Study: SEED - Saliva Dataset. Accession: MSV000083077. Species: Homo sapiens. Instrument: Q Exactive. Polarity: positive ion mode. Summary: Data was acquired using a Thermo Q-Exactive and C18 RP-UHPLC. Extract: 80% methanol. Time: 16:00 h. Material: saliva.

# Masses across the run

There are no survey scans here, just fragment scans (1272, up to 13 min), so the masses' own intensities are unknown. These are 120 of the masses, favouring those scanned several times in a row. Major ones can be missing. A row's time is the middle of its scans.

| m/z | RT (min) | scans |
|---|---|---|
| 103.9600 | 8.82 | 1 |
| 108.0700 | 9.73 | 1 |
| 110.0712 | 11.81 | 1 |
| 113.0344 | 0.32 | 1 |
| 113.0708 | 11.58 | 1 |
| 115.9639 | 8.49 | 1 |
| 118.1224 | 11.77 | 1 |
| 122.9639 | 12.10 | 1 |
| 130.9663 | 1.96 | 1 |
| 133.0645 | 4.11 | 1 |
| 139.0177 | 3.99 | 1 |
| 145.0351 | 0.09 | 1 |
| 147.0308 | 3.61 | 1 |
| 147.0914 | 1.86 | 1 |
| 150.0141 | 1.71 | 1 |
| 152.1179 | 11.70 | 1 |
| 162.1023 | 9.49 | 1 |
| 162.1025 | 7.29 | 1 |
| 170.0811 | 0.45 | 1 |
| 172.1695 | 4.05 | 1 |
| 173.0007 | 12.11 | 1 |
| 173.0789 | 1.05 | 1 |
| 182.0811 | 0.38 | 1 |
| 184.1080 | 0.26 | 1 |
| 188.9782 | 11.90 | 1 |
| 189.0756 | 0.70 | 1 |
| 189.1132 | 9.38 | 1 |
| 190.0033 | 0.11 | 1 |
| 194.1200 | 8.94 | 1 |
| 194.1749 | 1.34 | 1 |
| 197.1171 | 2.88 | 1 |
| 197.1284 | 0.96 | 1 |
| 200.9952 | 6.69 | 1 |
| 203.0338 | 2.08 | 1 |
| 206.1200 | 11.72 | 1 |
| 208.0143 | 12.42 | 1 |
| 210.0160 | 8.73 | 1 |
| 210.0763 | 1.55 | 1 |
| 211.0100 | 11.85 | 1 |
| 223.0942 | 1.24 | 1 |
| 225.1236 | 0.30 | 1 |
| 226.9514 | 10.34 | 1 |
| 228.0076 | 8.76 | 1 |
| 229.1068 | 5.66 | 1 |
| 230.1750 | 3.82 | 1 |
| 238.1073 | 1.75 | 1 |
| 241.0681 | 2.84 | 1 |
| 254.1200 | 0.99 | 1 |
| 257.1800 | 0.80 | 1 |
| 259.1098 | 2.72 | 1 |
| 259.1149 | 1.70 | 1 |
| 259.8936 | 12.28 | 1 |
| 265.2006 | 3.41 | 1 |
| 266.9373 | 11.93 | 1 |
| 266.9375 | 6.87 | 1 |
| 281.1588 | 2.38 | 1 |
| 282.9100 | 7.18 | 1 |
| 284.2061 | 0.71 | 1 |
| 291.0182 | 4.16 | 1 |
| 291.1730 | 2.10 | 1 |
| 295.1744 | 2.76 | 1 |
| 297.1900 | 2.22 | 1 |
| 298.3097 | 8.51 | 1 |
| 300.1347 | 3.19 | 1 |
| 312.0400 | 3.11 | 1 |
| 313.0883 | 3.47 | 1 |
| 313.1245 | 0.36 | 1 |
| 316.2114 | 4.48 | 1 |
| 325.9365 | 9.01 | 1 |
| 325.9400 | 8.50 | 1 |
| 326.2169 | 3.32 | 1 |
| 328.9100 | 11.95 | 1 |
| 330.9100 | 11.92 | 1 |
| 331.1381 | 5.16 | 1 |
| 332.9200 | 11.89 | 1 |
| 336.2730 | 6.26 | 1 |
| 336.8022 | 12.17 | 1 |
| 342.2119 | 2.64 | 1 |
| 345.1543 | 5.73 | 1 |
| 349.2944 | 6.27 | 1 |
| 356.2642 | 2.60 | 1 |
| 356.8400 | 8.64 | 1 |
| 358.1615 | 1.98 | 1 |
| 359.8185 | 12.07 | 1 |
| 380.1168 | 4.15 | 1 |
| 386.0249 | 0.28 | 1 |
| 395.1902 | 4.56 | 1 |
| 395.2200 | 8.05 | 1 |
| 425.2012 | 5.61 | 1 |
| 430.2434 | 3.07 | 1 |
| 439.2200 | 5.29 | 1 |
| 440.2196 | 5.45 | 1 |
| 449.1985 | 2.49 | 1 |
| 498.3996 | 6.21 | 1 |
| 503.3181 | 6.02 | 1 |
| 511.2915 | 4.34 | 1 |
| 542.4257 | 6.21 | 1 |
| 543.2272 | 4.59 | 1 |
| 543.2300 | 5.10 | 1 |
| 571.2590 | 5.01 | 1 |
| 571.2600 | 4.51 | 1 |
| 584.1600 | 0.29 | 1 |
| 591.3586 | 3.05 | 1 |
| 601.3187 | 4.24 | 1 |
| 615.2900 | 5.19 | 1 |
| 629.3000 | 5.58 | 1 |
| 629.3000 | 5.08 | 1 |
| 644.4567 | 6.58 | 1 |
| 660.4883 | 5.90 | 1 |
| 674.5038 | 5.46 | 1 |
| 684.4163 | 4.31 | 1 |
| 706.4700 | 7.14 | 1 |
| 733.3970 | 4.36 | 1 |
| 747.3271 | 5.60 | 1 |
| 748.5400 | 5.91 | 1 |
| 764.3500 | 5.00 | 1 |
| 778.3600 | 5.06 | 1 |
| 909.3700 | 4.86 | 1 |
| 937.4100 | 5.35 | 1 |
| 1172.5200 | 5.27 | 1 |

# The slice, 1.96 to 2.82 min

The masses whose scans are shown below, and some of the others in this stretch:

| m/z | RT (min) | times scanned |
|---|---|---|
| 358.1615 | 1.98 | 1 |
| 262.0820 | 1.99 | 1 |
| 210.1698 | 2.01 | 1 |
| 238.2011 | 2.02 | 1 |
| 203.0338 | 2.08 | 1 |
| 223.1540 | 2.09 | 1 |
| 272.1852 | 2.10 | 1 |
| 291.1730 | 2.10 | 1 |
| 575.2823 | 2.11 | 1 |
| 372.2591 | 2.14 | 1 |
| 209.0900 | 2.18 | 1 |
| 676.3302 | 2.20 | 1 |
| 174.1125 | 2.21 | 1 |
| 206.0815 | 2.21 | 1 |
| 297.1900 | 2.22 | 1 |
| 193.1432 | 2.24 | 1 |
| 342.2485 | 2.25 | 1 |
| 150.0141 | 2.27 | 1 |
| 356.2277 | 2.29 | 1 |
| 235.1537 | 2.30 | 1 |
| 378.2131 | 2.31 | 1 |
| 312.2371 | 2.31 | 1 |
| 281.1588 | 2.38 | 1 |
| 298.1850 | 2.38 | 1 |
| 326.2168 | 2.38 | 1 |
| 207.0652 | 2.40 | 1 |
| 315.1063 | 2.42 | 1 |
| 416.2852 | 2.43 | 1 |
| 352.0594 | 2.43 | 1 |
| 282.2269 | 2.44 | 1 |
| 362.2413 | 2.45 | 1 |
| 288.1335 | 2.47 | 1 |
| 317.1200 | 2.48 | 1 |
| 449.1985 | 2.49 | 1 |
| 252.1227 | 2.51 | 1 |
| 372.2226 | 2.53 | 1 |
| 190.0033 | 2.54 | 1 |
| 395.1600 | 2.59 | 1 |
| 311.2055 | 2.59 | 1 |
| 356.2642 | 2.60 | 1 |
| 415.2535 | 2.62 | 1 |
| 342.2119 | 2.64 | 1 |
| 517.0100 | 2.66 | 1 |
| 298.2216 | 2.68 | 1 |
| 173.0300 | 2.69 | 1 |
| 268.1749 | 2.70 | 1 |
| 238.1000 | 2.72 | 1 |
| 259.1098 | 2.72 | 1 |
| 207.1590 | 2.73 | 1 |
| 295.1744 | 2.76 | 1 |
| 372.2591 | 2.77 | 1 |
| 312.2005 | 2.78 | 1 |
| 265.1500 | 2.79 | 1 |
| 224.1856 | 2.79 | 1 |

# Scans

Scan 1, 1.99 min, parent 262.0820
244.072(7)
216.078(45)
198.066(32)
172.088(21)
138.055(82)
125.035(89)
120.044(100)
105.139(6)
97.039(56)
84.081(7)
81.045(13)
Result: Ion C12H12N3O4+, likely [M+H]+ of C12H11N3O4; structure open.
Candidates for C12H11N3O4 [M+H]+, with the chance of each:
  O=C(O)c1ccccc1NC(C(=O)O)c1cnc[nH]1 (in silico) (0.19)
  O=C(O)c1ccc(NC(C(=O)O)c2cnc[nH]2)cc1 (in silico) (0.04)
  none of these (0.77)
Assigned peaks:
  244.072 C12H10N3O3+ (H2O lost)
  216.078 C11H10N3O2+ (CH2O2 lost)
  198.066 C11H8N3O+ (CH2O2 + H2O lost)
  172.088 C10H10N3+ (C2H2O4 lost)
  138.055 C7H8NO2+
  125.035 C5H5N2O2+
  120.044 C7H6NO+
  97.039 C4H5N2O+
  81.045 C4H5N2+

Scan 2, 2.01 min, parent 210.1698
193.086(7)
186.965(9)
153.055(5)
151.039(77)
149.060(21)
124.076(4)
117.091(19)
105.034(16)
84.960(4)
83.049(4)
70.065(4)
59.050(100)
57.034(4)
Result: Ion C9H24NO4+, likely [M+NH4]+ of C9H20O4; structure open.
Candidates for C9H20O4 [M+NH4]+, with the chance of each:
  2-[2-(2-hydroxypropoxy)propoxy]propan-1-ol, CC(O)COC(C)COC(C)CO (0.08)
  3-[3-(3-hydroxypropoxy)propoxy]propan-1-ol, OCCCOCCCOCCCO (0.08)
  none of these (0.84)
Assigned peaks:
  117.091 C6H13O2+
  59.050 C3H7O+

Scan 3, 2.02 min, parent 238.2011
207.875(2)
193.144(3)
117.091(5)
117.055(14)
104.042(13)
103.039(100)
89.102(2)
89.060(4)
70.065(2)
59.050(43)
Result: Ion C11H28NO4+, likely [M+NH4]+ of C11H24O4; structure open. Likely class: Organooxygen compounds.
Assigned peaks:
  117.091 C6H13O2+
  117.055 C5H9O3+
  103.039 C4H7O3+
  59.050 C3H7O+

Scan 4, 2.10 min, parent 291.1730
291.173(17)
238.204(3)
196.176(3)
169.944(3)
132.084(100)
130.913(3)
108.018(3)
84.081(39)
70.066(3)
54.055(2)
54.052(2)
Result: Ion C13H27N2O3S+, likely [M+H]+ of C13H26N2O3S; structure open. Likely class: Carboxylic acids and derivatives.
Assigned peaks:
  291.173 C13H27N2O3S+ (precursor)
  132.084 C6H14NS+
  84.081 C5H10N+

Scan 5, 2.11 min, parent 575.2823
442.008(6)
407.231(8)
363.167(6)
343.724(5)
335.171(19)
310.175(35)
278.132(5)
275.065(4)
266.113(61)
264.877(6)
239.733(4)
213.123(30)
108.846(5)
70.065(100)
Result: Ion C27H39N6O8+, likely [M+H]+ of C27H38N6O8; structure open.
Candidates for C27H38N6O8 [M+H]+, with the chance of each:
  O=C1CCC(C(=O)NCC(=O)N2CCCC2C(=O)N2CCCC2C(=O)N2CCCC2C(=O)N2CCCC2C(=O)O)N1 (in silico) (0.19)
  none of these (0.81)
Assigned peaks:
  275.065 C13H11N2O5+
  266.113 C12H16N3O4+
  213.123 C10H17N2O3+
  70.065 C4H8N+

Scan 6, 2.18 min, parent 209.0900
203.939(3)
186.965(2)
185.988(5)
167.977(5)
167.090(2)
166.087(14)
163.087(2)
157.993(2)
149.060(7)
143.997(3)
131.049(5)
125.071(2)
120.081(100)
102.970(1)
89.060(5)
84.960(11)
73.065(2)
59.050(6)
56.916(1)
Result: Tentative composition C8H14N2NaO3+. Another ion of the same compound would help confirm this.
Assigned peaks:
  120.081 C8H10N+
  89.060 C4H9O2+
  59.050 C3H7O+

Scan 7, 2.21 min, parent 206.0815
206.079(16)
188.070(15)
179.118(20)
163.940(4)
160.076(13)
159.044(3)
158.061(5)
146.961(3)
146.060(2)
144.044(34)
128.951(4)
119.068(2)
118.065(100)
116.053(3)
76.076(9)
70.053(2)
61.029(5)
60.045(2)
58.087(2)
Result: Tentatively 1-(3-indolyl)-2R,3-dihydroxypropan-1-one, O=C(c1c[nH]c2ccccc12)C(O)CO (C11H11NO3, [M+H]+).
Candidates for C11H11NO3 [M+H]+, with the chance of each:
  1-(3-indolyl)-2R,3-dihydroxypropan-1-one, O=C(c1c[nH]c2ccccc12)C(O)CO (0.68)
  none of these (0.32)
Assigned peaks:
  206.079 C11H12NO3+ (precursor)
  188.070 C11H10NO2+ (H2O lost)
  160.076 C10H10NO+ (CH2O2 lost)
  158.061 C10H8NO+ (CH4O2 lost)
  144.044 C9H6NO+ (C2H6O2 lost)
  118.065 C8H8N+ (C3H4O3 lost)
  61.029 C2H5O2+

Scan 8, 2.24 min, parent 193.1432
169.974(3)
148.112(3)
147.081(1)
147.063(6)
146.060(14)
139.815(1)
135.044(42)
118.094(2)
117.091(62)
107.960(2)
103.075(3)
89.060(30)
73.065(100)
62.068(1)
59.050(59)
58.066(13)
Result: Ion C9H21O4+, likely [M+H]+ of C9H20O4; structure open. Likely class: Organooxygen compounds.
Assigned peaks:
  117.091 C6H13O2+ (C3H8O2 lost)
  89.060 C4H9O2+
  73.065 C4H9O+
  59.050 C3H7O+

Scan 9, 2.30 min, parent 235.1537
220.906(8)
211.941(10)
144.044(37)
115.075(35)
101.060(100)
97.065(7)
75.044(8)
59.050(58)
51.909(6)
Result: Ion C11H23O5+, likely [M+H]+ of C11H22O5; structure open.
Assigned peaks:
  115.075 C6H11O2+
  101.060 C5H9O2+
  97.065 C6H9O+
  75.044 C3H7O2+
  59.050 C3H7O+

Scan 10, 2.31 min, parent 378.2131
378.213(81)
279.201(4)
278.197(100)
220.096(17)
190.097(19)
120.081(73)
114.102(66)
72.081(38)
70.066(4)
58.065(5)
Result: Ion C18H28N5O4+, likely [M+H]+ of C18H27N5O4; structure open.
Candidates for C18H27N5O4 [M+H]+, with the chance of each:
  NC(N)=NCCCCNC(=O)C(Cc1ccccc1)NC(=O)CCC(=O)O (0.42)
  none of these (0.58)
Assigned peaks:
  378.213 C18H28N5O4+ (precursor)
  278.197 C14H24N5O+
  220.096 C12H14NO3+
  190.097 C10H12N3O+
  120.081 C8H10N+
  114.102 C5H12N3+
  72.081 C4H10N+
  70.066 C4H8N+
  58.065 C3H8N+

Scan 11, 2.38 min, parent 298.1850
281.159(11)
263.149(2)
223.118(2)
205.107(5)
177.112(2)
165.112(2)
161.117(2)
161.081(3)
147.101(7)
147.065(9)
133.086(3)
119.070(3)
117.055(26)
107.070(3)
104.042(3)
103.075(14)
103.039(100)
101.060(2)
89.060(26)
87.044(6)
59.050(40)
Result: Ion C12H28NO7+, likely [M+NH4]+ of C12H24O7; structure open. Likely class: Carboxylic acids and derivatives.
Candidates for C12H24O7 [M+NH4]+, with the chance of each:
  COCCOCCOCCOCCOCC(=O)OC (0.25)
  COCCOCCOCCOCC(=O)OCCOC (in silico) (0.07)
  none of these (0.68)
Assigned peaks:
  281.159 C12H25O7+ (NH3 lost)
  205.107 C9H17O5+
  147.101 C7H15O3+
  147.065 C6H11O4+
  117.055 C5H9O3+
  103.075 C5H11O2+
  103.039 C4H7O3+
  89.060 C4H9O2+
  87.044 C4H7O2+
  59.050 C3H7O+

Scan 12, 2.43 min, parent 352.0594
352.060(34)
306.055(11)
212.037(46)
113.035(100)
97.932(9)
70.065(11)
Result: Tentative composition C14H14N3O6S+.
Assigned peaks:
  352.060 C14H14N3O6S+ (precursor)
  306.055 C13H12N3O4S+ (CH2O2 lost)
  212.037 C9H10NO3S+
  113.035 C4H5N2O2+
  70.065 C4H8N+

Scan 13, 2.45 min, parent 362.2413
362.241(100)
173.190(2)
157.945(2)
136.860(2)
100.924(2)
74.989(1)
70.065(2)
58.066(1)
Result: Composition C18H33N3NaO3+; not identified further. Another ion of the same compound would help confirm this.

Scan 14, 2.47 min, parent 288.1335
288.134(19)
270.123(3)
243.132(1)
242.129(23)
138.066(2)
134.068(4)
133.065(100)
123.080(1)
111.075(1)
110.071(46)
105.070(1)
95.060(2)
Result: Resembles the [M+H]+ spectrum of 3-(1H-imidazol-5-yl)-2-(4-methoxybenzamido)propanoic acid (COc1ccc(C(=O)NC(Cc2cnc[nH]2)C(=O)O)cc1, m/z 290.1135); the precursor differs by +CH2 -O. Likely C15H17N3O3, observed as [M+H]+. The link is tentative.
Assigned peaks:
  288.134 C15H18N3O3+ (precursor)
  270.123 C15H16N3O2+ (H2O lost)
  242.129 C14H16N3O+ (CH2O2 lost)
  138.066 C6H8N3O+
  133.065 C9H9O+
  123.080 C8H11O+
  110.071 C5H8N3+
  105.070 C8H9+

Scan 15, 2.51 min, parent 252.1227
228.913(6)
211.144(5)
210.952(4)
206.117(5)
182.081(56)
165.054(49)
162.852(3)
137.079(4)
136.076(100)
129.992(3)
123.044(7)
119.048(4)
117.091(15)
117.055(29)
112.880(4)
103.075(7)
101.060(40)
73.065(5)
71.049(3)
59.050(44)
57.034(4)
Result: [M+H]+ of C13H17NO4. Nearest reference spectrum Tyr-C4:0, CCCC(=O)NC(Cc1ccc(O)cc1)C(=O)O; the fit is partial, so an isomer is as likely.
Assigned peaks:
  206.117 C12H16NO2+ (CH2O2 lost)
  182.081 C9H12NO3+ (C4H6O lost)
  165.054 C9H9O3+ (C4H9NO lost)
  136.076 C8H10NO+
  123.044 C7H7O2+
  119.048 C8H7O+
  71.049 C4H7O+

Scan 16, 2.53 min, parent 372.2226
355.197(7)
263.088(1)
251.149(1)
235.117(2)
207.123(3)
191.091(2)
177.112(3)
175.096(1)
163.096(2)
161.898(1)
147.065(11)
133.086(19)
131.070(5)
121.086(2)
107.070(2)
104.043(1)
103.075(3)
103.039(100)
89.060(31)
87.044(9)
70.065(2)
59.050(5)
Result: Ion C15H34NO9+, likely [M+NH4]+ of C15H30O9; structure open.
Candidates for C15H30O9 [M+NH4]+, with the chance of each:
  O=C(O)CCOCCOCCOCCOCCOCCOCCO (0.14)
  COC(=O)COCCOCCOCCOCCOCCOCCO (0.08)
  O=COCCOCCOCCOCCOCCOCCOCCO (in silico) (0.05)
  none of these (0.73)
Assigned peaks:
  355.197 C15H31O9+ (NH3 lost)
  147.065 C6H11O4+
  133.086 C6H13O3+
  131.070 C6H11O3+
  103.039 C4H7O3+
  89.060 C4H9O2+
  87.044 C4H7O2+
  59.050 C3H7O+

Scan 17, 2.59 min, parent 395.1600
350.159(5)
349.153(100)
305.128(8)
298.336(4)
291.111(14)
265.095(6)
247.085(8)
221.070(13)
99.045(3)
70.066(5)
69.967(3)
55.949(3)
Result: Tentative composition C22H23N2O5+.
Assigned peaks:
  349.153 C21H21N2O3+ (CH2O2 lost)
  305.128 C19H17N2O2+ (C3H6O3 lost)
  291.111 C15H17NO5+•
  70.066 C4H8N+

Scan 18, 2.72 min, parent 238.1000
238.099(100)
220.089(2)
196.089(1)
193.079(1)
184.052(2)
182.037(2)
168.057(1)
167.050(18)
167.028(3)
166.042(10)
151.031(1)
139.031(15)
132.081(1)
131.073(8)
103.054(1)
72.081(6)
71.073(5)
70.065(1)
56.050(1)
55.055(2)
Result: [M+H-H2O]+, C13H18ClNO2, CC1NC(C)(C)COC1(O)c1cccc(Cl)c1, Radafaxine [level 2].
Assigned peaks:
  238.099 C13H17ClNO+ (precursor)
  220.089 C13H15ClN+ (H2O lost)
  184.052 C9H11ClNO+ (C4H6 lost)
  182.037 C9H9ClNO+ (C4H8 lost)
  168.057 C9H11ClN+ (C4H6O lost)
  167.050 C9H10ClN+•
  166.042 C9H9ClN+ (C4H8O lost)
  139.031 C8H8Cl+ (C5H9NO lost)
  132.081 C9H10N+
  131.073 C9H9N+•
  103.054 C8H7+
  72.081 C4H10N+
  70.065 C4H8N+
  56.050 C3H6N+
  55.055 C4H7+

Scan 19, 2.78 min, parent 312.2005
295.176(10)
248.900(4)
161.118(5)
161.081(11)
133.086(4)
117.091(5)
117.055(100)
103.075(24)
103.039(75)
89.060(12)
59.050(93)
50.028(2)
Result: Ion C13H30NO7+, likely [M+NH4]+ of C13H26O7; structure open. Likely class: Carboxylic acids and derivatives.
Assigned peaks:
  295.176 C13H27O7+ (NH3 lost)
  161.118 C8H17O3+
  161.081 C7H13O4+
  117.091 C6H13O2+
  117.055 C5H9O3+
  103.075 C5H11O2+
  103.039 C4H7O3+
  89.060 C4H9O2+
  59.050 C3H7O+

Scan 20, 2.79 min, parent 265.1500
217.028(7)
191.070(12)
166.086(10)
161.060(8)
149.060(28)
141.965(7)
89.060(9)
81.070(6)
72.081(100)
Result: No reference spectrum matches. Tentative formulas, best first: C9H21N4O5+ 0.11. By mass alone: 72.081 C4H10N+.

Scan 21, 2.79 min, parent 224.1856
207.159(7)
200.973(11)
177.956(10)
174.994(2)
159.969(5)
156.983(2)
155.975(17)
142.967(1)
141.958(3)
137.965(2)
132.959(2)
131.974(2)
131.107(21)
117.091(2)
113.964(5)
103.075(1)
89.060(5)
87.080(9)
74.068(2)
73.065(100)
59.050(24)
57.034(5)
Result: Ion C10H26NO4+, likely [M+NH4]+ of C10H22O4; structure open.
Candidates for C10H22O4 [M+NH4]+, with the chance of each:
  COCC(C)OCC(C)OCC(C)O (0.10)
  3-[3-(3-methoxypropoxy)propoxy]propan-1-ol, COCCCOCCCOCCCO (0.09)
  none of these (0.81)
Assigned peaks:
  207.159 C10H23O4+ (NH3 lost)
  131.107 C7H15O2+
  89.060 C4H9O2+
  87.080 C5H11O+
  73.065 C4H9O+
  59.050 C3H7O+
  57.034 C3H5O+

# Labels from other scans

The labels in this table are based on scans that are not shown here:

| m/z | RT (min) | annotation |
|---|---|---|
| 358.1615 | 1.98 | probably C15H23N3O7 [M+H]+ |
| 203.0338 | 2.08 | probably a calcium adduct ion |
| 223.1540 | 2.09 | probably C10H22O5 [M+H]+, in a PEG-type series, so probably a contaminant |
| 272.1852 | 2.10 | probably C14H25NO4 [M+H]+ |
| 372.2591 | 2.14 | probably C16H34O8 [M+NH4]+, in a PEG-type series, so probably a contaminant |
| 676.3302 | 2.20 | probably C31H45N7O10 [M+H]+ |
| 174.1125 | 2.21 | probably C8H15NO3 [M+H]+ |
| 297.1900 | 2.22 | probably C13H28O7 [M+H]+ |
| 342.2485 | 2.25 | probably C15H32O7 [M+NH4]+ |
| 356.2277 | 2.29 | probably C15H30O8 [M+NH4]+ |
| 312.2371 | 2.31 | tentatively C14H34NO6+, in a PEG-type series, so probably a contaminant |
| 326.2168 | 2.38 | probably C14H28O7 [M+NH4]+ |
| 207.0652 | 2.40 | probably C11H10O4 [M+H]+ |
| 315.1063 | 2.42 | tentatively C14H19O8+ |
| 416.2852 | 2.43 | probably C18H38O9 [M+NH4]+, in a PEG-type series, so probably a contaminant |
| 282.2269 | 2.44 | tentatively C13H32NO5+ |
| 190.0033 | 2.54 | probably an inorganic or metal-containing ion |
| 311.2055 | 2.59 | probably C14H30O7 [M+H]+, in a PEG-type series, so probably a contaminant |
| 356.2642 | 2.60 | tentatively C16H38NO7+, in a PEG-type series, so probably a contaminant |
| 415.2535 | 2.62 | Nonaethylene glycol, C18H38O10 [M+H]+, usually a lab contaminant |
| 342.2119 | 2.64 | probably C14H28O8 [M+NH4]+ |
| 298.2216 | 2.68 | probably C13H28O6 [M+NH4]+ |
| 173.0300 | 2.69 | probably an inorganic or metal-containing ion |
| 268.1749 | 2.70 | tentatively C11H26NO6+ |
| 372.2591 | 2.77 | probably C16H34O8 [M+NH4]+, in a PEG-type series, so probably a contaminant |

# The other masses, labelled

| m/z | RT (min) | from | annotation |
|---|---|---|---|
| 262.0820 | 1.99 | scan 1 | probably C12H11N3O4 [M+H]+ |
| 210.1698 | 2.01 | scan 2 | probably C9H20O4 [M+NH4]+ |
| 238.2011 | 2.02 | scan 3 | probably C11H24O4 [M+NH4]+ |
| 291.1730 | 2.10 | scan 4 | probably C13H26N2O3S [M+H]+ |
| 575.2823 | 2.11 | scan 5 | probably C27H38N6O8 [M+H]+ |
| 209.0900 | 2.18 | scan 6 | tentatively C8H14N2NaO3+ |
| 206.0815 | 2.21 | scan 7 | tentatively 1-(3-indolyl)-2R,3-dihydroxypropan-1-one, C11H11NO3 [M+H]+ |
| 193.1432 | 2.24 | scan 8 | probably C9H20O4 [M+H]+ |
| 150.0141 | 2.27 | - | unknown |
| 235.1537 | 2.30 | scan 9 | probably C11H22O5 [M+H]+ |
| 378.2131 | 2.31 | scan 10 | probably C18H27N5O4 [M+H]+ |
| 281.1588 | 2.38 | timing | probably [M+H]+ of the molecule that gives 298.1850 (C12H24O7) |
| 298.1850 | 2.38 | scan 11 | probably C12H24O7 [M+NH4]+ |
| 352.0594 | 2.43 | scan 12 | tentatively C14H14N3O6S+ |
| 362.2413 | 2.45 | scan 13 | probably C18H33N3NaO3+ |
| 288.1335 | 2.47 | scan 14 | probably C15H17N3O3 [M+H]+ |
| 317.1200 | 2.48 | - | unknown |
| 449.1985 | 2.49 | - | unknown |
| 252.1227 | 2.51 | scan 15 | tentatively Tyr-C4:0 or an isomer, C13H17NO4 [M+H]+ |
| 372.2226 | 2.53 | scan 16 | probably C15H30O9 [M+NH4]+ |
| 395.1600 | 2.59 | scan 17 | tentatively C22H23N2O5+ |
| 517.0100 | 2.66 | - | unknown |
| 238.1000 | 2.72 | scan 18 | putatively Radafaxine, C13H18ClNO2 [M+H-H2O]+ |
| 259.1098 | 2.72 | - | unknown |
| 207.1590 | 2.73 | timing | probably [M+H]+ of the molecule that gives 224.1856 (C10H22O4), in a PEG-type series, so probably a contaminant |
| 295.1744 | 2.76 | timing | probably [M+H]+ of the molecule that gives 312.2005 (C13H26O7) |
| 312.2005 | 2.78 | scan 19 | probably C13H26O7 [M+NH4]+ |
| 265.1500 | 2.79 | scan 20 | unknown |
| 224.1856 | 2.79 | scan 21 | probably C10H22O4 [M+NH4]+, in a PEG-type series, so probably a contaminant |

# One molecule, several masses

- At 2.38 min, 2 masses probably come from one molecule, C12H24O7: 298.1850 [M+NH4]+ and 281.1588 [M+H]+.
- At 2.78 min, 2 masses probably come from one molecule, C13H26O7: 312.2005 [M+NH4]+ and 295.1744 [M+H]+.
- At 2.79 min, 2 masses probably come from one molecule, C10H22O4, in a PEG-type series, so probably a contaminant: 224.1856 [M+NH4]+ and 207.1590 [M+H]+.